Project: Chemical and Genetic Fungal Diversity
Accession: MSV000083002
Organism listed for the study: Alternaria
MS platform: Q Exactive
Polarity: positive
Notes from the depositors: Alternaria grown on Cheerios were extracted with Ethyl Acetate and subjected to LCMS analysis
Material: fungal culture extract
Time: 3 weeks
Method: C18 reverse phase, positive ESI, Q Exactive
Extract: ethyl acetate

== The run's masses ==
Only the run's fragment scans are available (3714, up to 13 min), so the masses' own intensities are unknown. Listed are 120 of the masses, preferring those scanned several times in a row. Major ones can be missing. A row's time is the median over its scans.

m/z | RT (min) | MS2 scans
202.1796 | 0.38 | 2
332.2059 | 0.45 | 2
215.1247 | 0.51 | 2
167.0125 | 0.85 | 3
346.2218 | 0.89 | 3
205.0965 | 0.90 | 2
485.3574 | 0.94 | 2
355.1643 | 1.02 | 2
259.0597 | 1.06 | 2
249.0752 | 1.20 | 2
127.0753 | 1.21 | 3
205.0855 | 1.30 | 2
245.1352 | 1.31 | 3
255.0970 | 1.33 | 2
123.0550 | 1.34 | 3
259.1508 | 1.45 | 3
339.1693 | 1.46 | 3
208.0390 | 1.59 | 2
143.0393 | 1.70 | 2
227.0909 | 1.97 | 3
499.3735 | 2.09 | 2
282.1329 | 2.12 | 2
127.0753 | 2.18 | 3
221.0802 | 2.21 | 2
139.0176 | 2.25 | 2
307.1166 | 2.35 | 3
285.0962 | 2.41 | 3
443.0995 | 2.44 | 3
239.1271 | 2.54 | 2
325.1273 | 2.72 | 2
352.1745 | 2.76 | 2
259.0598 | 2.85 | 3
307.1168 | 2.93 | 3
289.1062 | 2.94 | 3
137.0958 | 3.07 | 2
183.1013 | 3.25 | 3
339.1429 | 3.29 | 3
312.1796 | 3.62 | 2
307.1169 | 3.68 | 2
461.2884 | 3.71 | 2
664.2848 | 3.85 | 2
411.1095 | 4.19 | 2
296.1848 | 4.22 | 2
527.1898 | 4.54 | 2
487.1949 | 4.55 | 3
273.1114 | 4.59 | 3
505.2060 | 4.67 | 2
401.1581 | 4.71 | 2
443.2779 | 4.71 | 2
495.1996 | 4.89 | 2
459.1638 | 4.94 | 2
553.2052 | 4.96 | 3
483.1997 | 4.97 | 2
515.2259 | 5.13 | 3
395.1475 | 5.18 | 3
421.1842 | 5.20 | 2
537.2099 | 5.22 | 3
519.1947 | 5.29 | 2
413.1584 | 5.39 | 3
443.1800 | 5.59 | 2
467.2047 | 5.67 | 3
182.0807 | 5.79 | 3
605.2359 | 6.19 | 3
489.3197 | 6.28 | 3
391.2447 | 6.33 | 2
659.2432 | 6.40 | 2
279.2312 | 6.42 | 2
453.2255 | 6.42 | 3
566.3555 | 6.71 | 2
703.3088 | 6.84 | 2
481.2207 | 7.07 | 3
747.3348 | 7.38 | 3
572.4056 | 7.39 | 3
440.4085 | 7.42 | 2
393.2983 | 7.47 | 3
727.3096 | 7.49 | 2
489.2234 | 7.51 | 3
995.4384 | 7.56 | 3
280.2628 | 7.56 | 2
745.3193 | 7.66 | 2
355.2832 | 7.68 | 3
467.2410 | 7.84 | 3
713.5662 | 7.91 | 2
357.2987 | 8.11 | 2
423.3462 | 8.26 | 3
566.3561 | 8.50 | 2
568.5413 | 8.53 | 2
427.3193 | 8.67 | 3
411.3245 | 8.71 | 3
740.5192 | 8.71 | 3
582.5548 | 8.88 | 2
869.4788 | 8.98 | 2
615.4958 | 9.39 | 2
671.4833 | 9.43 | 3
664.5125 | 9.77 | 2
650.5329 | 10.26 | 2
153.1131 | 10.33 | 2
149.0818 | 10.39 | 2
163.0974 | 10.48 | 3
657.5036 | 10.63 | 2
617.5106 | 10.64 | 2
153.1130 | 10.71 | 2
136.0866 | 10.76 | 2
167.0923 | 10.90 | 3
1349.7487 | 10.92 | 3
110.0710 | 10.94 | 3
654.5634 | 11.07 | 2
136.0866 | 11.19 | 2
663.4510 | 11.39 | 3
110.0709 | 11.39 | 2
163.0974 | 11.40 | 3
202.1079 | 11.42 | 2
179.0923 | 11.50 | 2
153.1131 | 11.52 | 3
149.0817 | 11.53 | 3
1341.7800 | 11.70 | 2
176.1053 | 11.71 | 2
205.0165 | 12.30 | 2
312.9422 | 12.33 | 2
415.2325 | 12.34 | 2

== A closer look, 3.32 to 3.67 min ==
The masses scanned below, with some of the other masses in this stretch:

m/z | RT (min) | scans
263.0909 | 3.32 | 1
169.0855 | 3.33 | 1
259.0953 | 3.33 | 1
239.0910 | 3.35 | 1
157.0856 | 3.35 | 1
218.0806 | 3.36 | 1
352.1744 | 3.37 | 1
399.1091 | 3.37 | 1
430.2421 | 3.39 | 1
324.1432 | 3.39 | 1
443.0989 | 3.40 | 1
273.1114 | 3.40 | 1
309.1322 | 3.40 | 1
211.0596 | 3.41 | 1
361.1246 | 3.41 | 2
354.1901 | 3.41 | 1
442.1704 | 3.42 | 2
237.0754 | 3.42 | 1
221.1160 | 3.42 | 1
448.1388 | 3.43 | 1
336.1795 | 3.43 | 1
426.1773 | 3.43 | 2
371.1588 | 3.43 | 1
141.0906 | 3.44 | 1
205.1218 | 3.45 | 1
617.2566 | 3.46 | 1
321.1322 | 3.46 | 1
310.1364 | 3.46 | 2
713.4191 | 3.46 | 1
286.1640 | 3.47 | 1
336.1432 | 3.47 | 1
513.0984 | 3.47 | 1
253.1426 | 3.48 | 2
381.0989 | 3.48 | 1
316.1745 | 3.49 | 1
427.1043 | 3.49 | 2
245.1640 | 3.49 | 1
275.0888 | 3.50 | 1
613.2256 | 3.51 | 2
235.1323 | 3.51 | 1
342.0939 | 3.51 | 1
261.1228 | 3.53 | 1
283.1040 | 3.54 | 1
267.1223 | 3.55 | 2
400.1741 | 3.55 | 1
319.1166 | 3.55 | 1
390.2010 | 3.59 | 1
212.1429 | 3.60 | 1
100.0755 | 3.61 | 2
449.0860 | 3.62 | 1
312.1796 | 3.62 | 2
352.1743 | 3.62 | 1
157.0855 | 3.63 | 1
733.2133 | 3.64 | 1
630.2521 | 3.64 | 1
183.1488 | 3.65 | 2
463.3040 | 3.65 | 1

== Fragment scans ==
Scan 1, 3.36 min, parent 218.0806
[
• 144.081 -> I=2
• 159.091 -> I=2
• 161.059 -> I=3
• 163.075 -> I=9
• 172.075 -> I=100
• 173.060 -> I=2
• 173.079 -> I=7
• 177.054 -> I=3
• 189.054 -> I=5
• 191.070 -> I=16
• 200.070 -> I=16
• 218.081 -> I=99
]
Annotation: Composition C12H12NO3+; not identified further.

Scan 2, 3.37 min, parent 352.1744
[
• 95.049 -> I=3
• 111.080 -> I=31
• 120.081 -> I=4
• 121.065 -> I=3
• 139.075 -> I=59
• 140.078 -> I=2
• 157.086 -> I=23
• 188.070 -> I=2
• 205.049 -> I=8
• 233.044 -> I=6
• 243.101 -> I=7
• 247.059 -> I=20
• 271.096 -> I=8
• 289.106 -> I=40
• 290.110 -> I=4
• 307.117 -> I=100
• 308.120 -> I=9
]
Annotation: Mass differences fit C2H7N to 307.117. Ion formula probably C18H26NO6+. Another ion of the same compound would help confirm this.

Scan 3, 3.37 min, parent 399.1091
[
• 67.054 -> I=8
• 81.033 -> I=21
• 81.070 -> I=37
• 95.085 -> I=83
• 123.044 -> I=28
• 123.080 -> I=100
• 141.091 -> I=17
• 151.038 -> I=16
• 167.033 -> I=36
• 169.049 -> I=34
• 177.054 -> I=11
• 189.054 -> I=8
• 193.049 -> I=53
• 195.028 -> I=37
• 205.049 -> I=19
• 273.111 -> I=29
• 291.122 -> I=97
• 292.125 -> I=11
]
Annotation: C18H23O8S+; most likely C18H22O8S as [M+H]+. No structure assigned. Likely class: Macrolides and analogues.
Chance of each structure for C18H22O8S [M+H]+:
0.11 CC1CCCC(S(=O)CC(=O)O)CC(=O)c2c(O)cc(O)cc2CC(=O)O1 (in silico)
0.04 CC1CCCC(SC(O)C(=O)O)CC(=O)c2c(O)cc(O)cc2CC(=O)O1 (in silico)
0.85 none of these

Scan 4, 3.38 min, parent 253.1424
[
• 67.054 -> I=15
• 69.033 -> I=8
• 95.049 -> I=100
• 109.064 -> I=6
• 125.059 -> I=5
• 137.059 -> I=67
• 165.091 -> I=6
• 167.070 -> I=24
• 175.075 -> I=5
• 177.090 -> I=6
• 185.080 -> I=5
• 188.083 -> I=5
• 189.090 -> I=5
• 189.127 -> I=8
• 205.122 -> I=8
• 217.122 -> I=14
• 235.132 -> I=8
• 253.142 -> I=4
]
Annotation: C14H21O4+; most likely C14H20O4 as [M+H]+. No structure assigned.

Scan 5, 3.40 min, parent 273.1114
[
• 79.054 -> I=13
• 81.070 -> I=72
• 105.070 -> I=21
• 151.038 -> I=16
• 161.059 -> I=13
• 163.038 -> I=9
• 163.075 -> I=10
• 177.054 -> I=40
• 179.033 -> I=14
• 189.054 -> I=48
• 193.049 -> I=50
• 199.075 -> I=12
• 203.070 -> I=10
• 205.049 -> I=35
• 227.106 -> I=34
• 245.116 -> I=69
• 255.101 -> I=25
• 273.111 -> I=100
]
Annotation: Composition C16H17O4+; not identified further.

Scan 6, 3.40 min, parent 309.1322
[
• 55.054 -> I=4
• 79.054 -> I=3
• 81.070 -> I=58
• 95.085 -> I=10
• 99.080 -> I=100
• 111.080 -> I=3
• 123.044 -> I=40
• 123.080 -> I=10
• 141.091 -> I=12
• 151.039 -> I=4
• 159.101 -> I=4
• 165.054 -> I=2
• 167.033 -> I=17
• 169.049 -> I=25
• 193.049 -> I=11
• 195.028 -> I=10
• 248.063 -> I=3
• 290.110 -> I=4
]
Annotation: Fragment formulas: 169.049 C8H9O4+, 123.044 C7H7O2+, 99.080 C6H11O+, 81.070 C6H9+. Composition C16H21O6+; not identified further.

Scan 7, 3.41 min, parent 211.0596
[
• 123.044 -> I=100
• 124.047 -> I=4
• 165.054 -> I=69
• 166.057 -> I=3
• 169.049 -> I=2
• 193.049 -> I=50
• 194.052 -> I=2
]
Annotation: C10H11O5+; most likely C10H10O5 as [M+H]+. No structure assigned.

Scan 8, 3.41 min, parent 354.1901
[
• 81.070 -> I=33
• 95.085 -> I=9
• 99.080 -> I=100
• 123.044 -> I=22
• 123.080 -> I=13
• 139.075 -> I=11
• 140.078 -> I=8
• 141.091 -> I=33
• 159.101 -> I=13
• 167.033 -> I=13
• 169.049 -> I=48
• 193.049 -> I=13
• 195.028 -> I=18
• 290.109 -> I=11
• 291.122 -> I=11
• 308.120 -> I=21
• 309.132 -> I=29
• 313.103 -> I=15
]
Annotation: C18H28NO6+; most likely C18H24O6 as [M+NH4]+. No structure assigned.
Chance of each structure for C18H24O6 [M+NH4]+:
0.11 CCOC(=O)Cc1cc(O)cc(O)c1C(=O)CC1CCCC(C)O1 (in silico)
0.03 CCOC1CCCC(C)OC(=O)Cc2cc(O)cc(O)c2C(=O)C1 (in silico)
0.86 none of these

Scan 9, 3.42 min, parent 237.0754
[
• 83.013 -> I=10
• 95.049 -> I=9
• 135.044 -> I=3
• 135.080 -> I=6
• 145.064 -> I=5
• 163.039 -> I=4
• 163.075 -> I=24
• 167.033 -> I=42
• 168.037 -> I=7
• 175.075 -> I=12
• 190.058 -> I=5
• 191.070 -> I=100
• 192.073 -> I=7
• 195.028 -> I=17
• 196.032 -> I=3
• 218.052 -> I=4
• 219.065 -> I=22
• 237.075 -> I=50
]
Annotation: Peaks explained: 219.065 C12H11O4+, 195.028 C9H7O5+, 191.070 C11H11O3+, 175.075 C11H11O2+, 167.033 C8H7O4+, 163.075 C10H11O2+. C12H13O5+; most likely C12H12O5 as [M+H]+. No structure assigned.
Chance of each structure for C12H12O5 [M+H]+:
0.39 Radicinin, CC=Cc1cc2c(c(=O)o1)C(=O)C(O)C(C)O2
0.07 CC=Cc1cc2c(c(=O)o1)C(=O)C(O)(CC)O2
0.07 CC1CC(=O)c2c(CC(=O)O)cc(O)cc2O1
0.04 3-butanoyl-5,7-dihydroxy-3H-2-benzofuran-1-one, CCCC(=O)C1OC(=O)c2c(O)cc(O)cc21
0.43 none of these

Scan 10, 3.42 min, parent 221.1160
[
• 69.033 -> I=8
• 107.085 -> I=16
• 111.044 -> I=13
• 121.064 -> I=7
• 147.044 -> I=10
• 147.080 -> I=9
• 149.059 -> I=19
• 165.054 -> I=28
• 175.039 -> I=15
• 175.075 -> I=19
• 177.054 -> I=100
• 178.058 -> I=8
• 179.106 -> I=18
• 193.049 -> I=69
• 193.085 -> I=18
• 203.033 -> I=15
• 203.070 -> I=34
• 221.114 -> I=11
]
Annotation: Composition C13H17O3+; not identified further.

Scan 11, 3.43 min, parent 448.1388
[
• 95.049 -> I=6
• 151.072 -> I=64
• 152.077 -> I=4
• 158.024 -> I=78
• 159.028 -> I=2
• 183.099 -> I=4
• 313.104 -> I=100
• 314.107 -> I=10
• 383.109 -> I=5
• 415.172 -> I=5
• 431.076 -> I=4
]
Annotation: Small ions: 95.049 C6H7O+.

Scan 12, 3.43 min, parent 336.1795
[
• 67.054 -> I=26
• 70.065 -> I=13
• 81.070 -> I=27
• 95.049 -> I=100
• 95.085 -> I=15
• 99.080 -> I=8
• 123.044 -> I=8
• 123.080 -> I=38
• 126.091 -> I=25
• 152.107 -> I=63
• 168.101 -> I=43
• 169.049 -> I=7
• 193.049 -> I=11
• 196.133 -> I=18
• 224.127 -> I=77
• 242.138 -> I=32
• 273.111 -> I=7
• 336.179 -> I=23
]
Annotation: Fragment formulas: 224.127 C12H18NO3+, 168.101 C9H14NO2+, 152.107 C9H14NO+, 95.049 C6H7O+. C18H26NO5+; most likely C18H25NO5 as [M+H]+. No structure assigned.

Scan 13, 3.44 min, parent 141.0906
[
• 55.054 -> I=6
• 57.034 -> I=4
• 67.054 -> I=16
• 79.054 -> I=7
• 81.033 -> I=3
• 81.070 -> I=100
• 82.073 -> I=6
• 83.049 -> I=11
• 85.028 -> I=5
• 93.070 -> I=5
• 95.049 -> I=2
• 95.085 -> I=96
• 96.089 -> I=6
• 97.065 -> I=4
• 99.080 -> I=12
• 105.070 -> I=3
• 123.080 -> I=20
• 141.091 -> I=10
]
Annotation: Composition C8H13O2+; not identified further.

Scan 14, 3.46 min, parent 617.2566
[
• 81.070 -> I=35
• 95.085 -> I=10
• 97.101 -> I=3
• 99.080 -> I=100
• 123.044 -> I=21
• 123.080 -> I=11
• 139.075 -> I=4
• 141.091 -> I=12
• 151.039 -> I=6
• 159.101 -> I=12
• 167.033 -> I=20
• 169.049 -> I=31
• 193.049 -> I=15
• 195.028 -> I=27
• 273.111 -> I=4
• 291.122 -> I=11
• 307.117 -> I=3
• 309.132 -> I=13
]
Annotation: Peaks explained: 99.080 C6H11O+, 81.070 C6H9+. Composition C32H41O12+; not identified further.

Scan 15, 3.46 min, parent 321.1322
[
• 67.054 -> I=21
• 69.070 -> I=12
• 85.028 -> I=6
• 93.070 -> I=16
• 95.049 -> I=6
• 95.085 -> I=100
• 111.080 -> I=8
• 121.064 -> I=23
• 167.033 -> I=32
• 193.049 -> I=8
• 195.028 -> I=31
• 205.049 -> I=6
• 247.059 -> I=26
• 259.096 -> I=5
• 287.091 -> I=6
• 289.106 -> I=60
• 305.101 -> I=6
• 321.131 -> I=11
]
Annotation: C17H21O6+; most likely C17H20O6 as [M+H]+. No structure assigned.

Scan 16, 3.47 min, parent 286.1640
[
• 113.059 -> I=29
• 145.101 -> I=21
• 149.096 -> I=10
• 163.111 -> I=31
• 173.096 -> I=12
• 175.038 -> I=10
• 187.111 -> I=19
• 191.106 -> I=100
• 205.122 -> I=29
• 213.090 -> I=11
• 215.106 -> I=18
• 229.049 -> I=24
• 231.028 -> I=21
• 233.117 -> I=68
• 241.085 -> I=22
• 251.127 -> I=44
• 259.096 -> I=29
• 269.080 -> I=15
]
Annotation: C14H24NO5+; most likely C14H20O5 as [M+NH4]+. No structure assigned.

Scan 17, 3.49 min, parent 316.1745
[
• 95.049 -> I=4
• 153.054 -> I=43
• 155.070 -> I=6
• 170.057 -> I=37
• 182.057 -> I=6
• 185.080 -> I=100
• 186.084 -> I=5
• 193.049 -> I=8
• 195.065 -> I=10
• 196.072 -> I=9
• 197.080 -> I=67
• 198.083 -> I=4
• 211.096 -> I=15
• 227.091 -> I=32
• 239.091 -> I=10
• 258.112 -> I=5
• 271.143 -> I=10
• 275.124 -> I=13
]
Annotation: C15H26NO6+; most likely C15H22O6 as [M+NH4]+. No structure assigned.

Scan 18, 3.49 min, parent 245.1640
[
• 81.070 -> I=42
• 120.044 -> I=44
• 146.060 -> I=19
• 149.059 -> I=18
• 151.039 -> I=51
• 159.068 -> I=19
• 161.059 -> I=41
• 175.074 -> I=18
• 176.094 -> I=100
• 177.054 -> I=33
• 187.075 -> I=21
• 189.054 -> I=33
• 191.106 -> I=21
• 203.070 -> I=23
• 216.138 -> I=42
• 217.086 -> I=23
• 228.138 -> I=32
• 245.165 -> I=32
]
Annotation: Mass differences fit NH3 to 228.138. Peaks explained: 228.138 C15H18NO+, 216.138 C14H18NO+, 146.060 C9H8NO+, 120.044 C7H6NO+, 81.070 C6H9+. Ion formula probably C15H21N2O+.

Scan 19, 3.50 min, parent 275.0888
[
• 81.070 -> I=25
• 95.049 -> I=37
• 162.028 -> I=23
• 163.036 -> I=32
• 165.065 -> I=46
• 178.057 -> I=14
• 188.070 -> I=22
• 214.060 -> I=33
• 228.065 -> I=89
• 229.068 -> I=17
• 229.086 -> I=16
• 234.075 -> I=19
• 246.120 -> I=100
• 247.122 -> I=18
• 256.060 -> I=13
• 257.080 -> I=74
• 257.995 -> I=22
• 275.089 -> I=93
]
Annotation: Small ions: 95.049 C6H7O+, 81.070 C6H9+.

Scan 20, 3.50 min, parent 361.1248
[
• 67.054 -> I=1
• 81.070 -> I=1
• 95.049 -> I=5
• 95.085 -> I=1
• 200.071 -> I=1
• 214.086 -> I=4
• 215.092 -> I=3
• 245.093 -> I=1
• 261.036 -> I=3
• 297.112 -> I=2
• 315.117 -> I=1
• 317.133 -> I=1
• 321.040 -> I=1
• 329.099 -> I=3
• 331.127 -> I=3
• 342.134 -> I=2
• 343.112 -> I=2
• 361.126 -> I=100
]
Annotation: Mass differences fit CH4O to 329.099. C17H22NaO7+; most likely C17H22O7 as [M+Na]+. No structure assigned.

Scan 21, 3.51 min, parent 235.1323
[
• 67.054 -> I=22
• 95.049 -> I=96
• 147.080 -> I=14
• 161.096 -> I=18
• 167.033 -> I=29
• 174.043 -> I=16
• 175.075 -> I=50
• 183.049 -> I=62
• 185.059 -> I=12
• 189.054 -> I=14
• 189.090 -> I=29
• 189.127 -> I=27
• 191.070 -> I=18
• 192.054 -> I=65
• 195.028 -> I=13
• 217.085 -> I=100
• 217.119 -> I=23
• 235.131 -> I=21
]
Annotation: Appears at about the same time as scan 4, and together they fit one molecule, C14H20O4, as [M+H]+ there and [M+H-H2O]+ here. The ion is then C14H19O3+.

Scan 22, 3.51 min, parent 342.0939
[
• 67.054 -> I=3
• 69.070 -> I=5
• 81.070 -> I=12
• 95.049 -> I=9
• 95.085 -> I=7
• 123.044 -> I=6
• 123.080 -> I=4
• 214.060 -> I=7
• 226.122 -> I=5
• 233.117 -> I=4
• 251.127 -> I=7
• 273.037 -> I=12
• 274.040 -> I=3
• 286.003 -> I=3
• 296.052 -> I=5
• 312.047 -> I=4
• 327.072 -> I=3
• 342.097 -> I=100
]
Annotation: Mass differences fit C2H6O to 296.052. Small ions: 123.044 C7H7O2+, 95.085 C7H11+, 95.049 C6H7O+, 81.070 C6H9+, 69.070 C5H9+. Tentative formulas, best first: C11H21NO9P+, score 0.41; C16H17NNaO6+, score 0.22; C13H21KNO7+, score 0.10.

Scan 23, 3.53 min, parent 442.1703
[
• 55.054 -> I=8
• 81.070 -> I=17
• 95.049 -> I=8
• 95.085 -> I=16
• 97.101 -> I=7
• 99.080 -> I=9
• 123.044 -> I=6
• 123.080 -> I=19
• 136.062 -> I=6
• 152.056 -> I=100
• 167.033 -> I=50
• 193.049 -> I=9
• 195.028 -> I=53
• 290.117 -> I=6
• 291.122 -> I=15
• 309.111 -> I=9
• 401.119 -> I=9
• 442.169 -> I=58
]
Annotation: C21H24N5O6+; most likely C21H23N5O6 as [M+H]+. No structure assigned.

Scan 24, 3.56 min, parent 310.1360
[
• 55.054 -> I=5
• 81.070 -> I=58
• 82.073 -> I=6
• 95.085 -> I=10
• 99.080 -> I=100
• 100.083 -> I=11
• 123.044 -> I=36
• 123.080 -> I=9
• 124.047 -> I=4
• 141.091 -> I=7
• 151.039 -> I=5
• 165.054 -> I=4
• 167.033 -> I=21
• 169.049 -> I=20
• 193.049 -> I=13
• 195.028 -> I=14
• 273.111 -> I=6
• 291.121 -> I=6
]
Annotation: Small ions: 169.049 C8H9O4+, 123.044 C7H7O2+, 99.080 C6H11O+, 95.085 C7H11+, 81.070 C6H9+. Tentative formulas, best first: C12H21N3NaO5+, score 0.09.

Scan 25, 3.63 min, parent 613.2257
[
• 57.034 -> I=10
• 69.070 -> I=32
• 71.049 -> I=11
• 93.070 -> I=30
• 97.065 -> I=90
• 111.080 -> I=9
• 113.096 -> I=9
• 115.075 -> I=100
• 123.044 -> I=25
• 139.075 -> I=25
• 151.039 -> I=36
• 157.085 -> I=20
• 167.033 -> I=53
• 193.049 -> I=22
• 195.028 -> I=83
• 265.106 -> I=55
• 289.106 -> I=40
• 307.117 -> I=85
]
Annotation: Assigned product ions: 307.117 C16H19O6+, 115.075 C6H11O2+, 97.065 C6H9O+. Composition C32H37O12+; not identified further.

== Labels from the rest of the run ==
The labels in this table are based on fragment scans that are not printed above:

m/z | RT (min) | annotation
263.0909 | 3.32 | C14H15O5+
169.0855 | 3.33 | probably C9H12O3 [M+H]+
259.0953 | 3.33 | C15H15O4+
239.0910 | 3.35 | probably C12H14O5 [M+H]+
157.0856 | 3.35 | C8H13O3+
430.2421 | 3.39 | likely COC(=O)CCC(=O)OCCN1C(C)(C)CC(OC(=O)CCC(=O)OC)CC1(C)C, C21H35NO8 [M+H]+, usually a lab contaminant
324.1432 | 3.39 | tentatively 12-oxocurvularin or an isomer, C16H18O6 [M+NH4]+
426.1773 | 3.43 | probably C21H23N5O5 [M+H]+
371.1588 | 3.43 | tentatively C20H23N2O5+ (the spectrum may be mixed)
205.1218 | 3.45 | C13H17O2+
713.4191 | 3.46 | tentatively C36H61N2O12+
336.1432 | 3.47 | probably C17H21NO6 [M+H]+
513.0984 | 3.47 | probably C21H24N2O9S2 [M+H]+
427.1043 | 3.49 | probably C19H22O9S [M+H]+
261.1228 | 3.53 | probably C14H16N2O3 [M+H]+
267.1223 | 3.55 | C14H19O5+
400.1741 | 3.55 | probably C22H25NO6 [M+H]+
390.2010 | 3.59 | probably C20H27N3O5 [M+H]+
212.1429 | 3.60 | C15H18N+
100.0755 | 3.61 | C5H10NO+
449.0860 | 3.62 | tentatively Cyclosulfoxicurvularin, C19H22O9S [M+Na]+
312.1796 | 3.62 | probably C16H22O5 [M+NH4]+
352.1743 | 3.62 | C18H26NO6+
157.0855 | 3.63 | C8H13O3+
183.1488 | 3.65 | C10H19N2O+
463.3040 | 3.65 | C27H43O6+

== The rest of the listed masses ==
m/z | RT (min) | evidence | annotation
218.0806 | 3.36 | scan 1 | C12H12NO3+
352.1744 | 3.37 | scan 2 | tentatively C18H26NO6+
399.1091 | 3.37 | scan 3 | probably C18H22O8S [M+H]+
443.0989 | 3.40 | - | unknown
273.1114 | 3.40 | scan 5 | C16H17O4+
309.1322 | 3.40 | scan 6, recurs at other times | C16H21O6+ (perhaps background, or a peak's tail)
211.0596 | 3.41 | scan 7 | probably C10H10O5 [M+H]+
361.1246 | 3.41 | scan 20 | probably C17H22O7 [M+Na]+
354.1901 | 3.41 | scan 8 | probably C18H24O6 [M+NH4]+
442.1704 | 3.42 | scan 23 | probably C21H23N5O6 [M+H]+
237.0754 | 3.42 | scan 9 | probably C12H12O5 [M+H]+
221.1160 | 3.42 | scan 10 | C13H17O3+
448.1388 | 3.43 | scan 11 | unknown
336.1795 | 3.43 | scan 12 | probably C18H25NO5 [M+H]+
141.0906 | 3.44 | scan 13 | C8H13O2+
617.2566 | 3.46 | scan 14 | C32H41O12+
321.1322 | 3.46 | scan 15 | probably C17H20O6 [M+H]+
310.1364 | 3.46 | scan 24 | unknown
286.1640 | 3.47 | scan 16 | probably C14H20O5 [M+NH4]+
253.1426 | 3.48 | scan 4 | probably C14H20O4 [M+H]+
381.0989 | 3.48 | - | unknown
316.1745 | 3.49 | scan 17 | probably C15H22O6 [M+NH4]+
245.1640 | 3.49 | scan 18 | tentatively C15H21N2O+
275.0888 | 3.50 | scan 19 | unknown
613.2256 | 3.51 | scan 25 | C32H37O12+
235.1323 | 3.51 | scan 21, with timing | probably [M+H-H2O]+ of the molecule that gives 253.1426 (C14H20O4)
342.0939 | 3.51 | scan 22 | unknown
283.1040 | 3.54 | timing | probably [M+Na]+ of the molecule that gives 261.1228 (C14H16N2O3)
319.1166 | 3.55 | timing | probably [M+H-NH3]+ of the molecule that gives 336.1432 (C17H21NO6)
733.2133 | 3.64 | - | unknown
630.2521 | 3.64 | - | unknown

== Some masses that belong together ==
- At 3.47 min, 2 masses probably come from one molecule, C17H21NO6: 336.1432 [M+H]+ and 319.1166 [M+H-NH3]+.
- At 3.48 min, 2 masses probably come from one molecule, C14H20O4: 253.1426 [M+H]+ and 235.1323 [M+H-H2O]+.
- At 3.53 min, 2 masses probably come from one molecule, C14H16N2O3: 261.1228 [M+H]+ and 283.1040 [M+Na]+.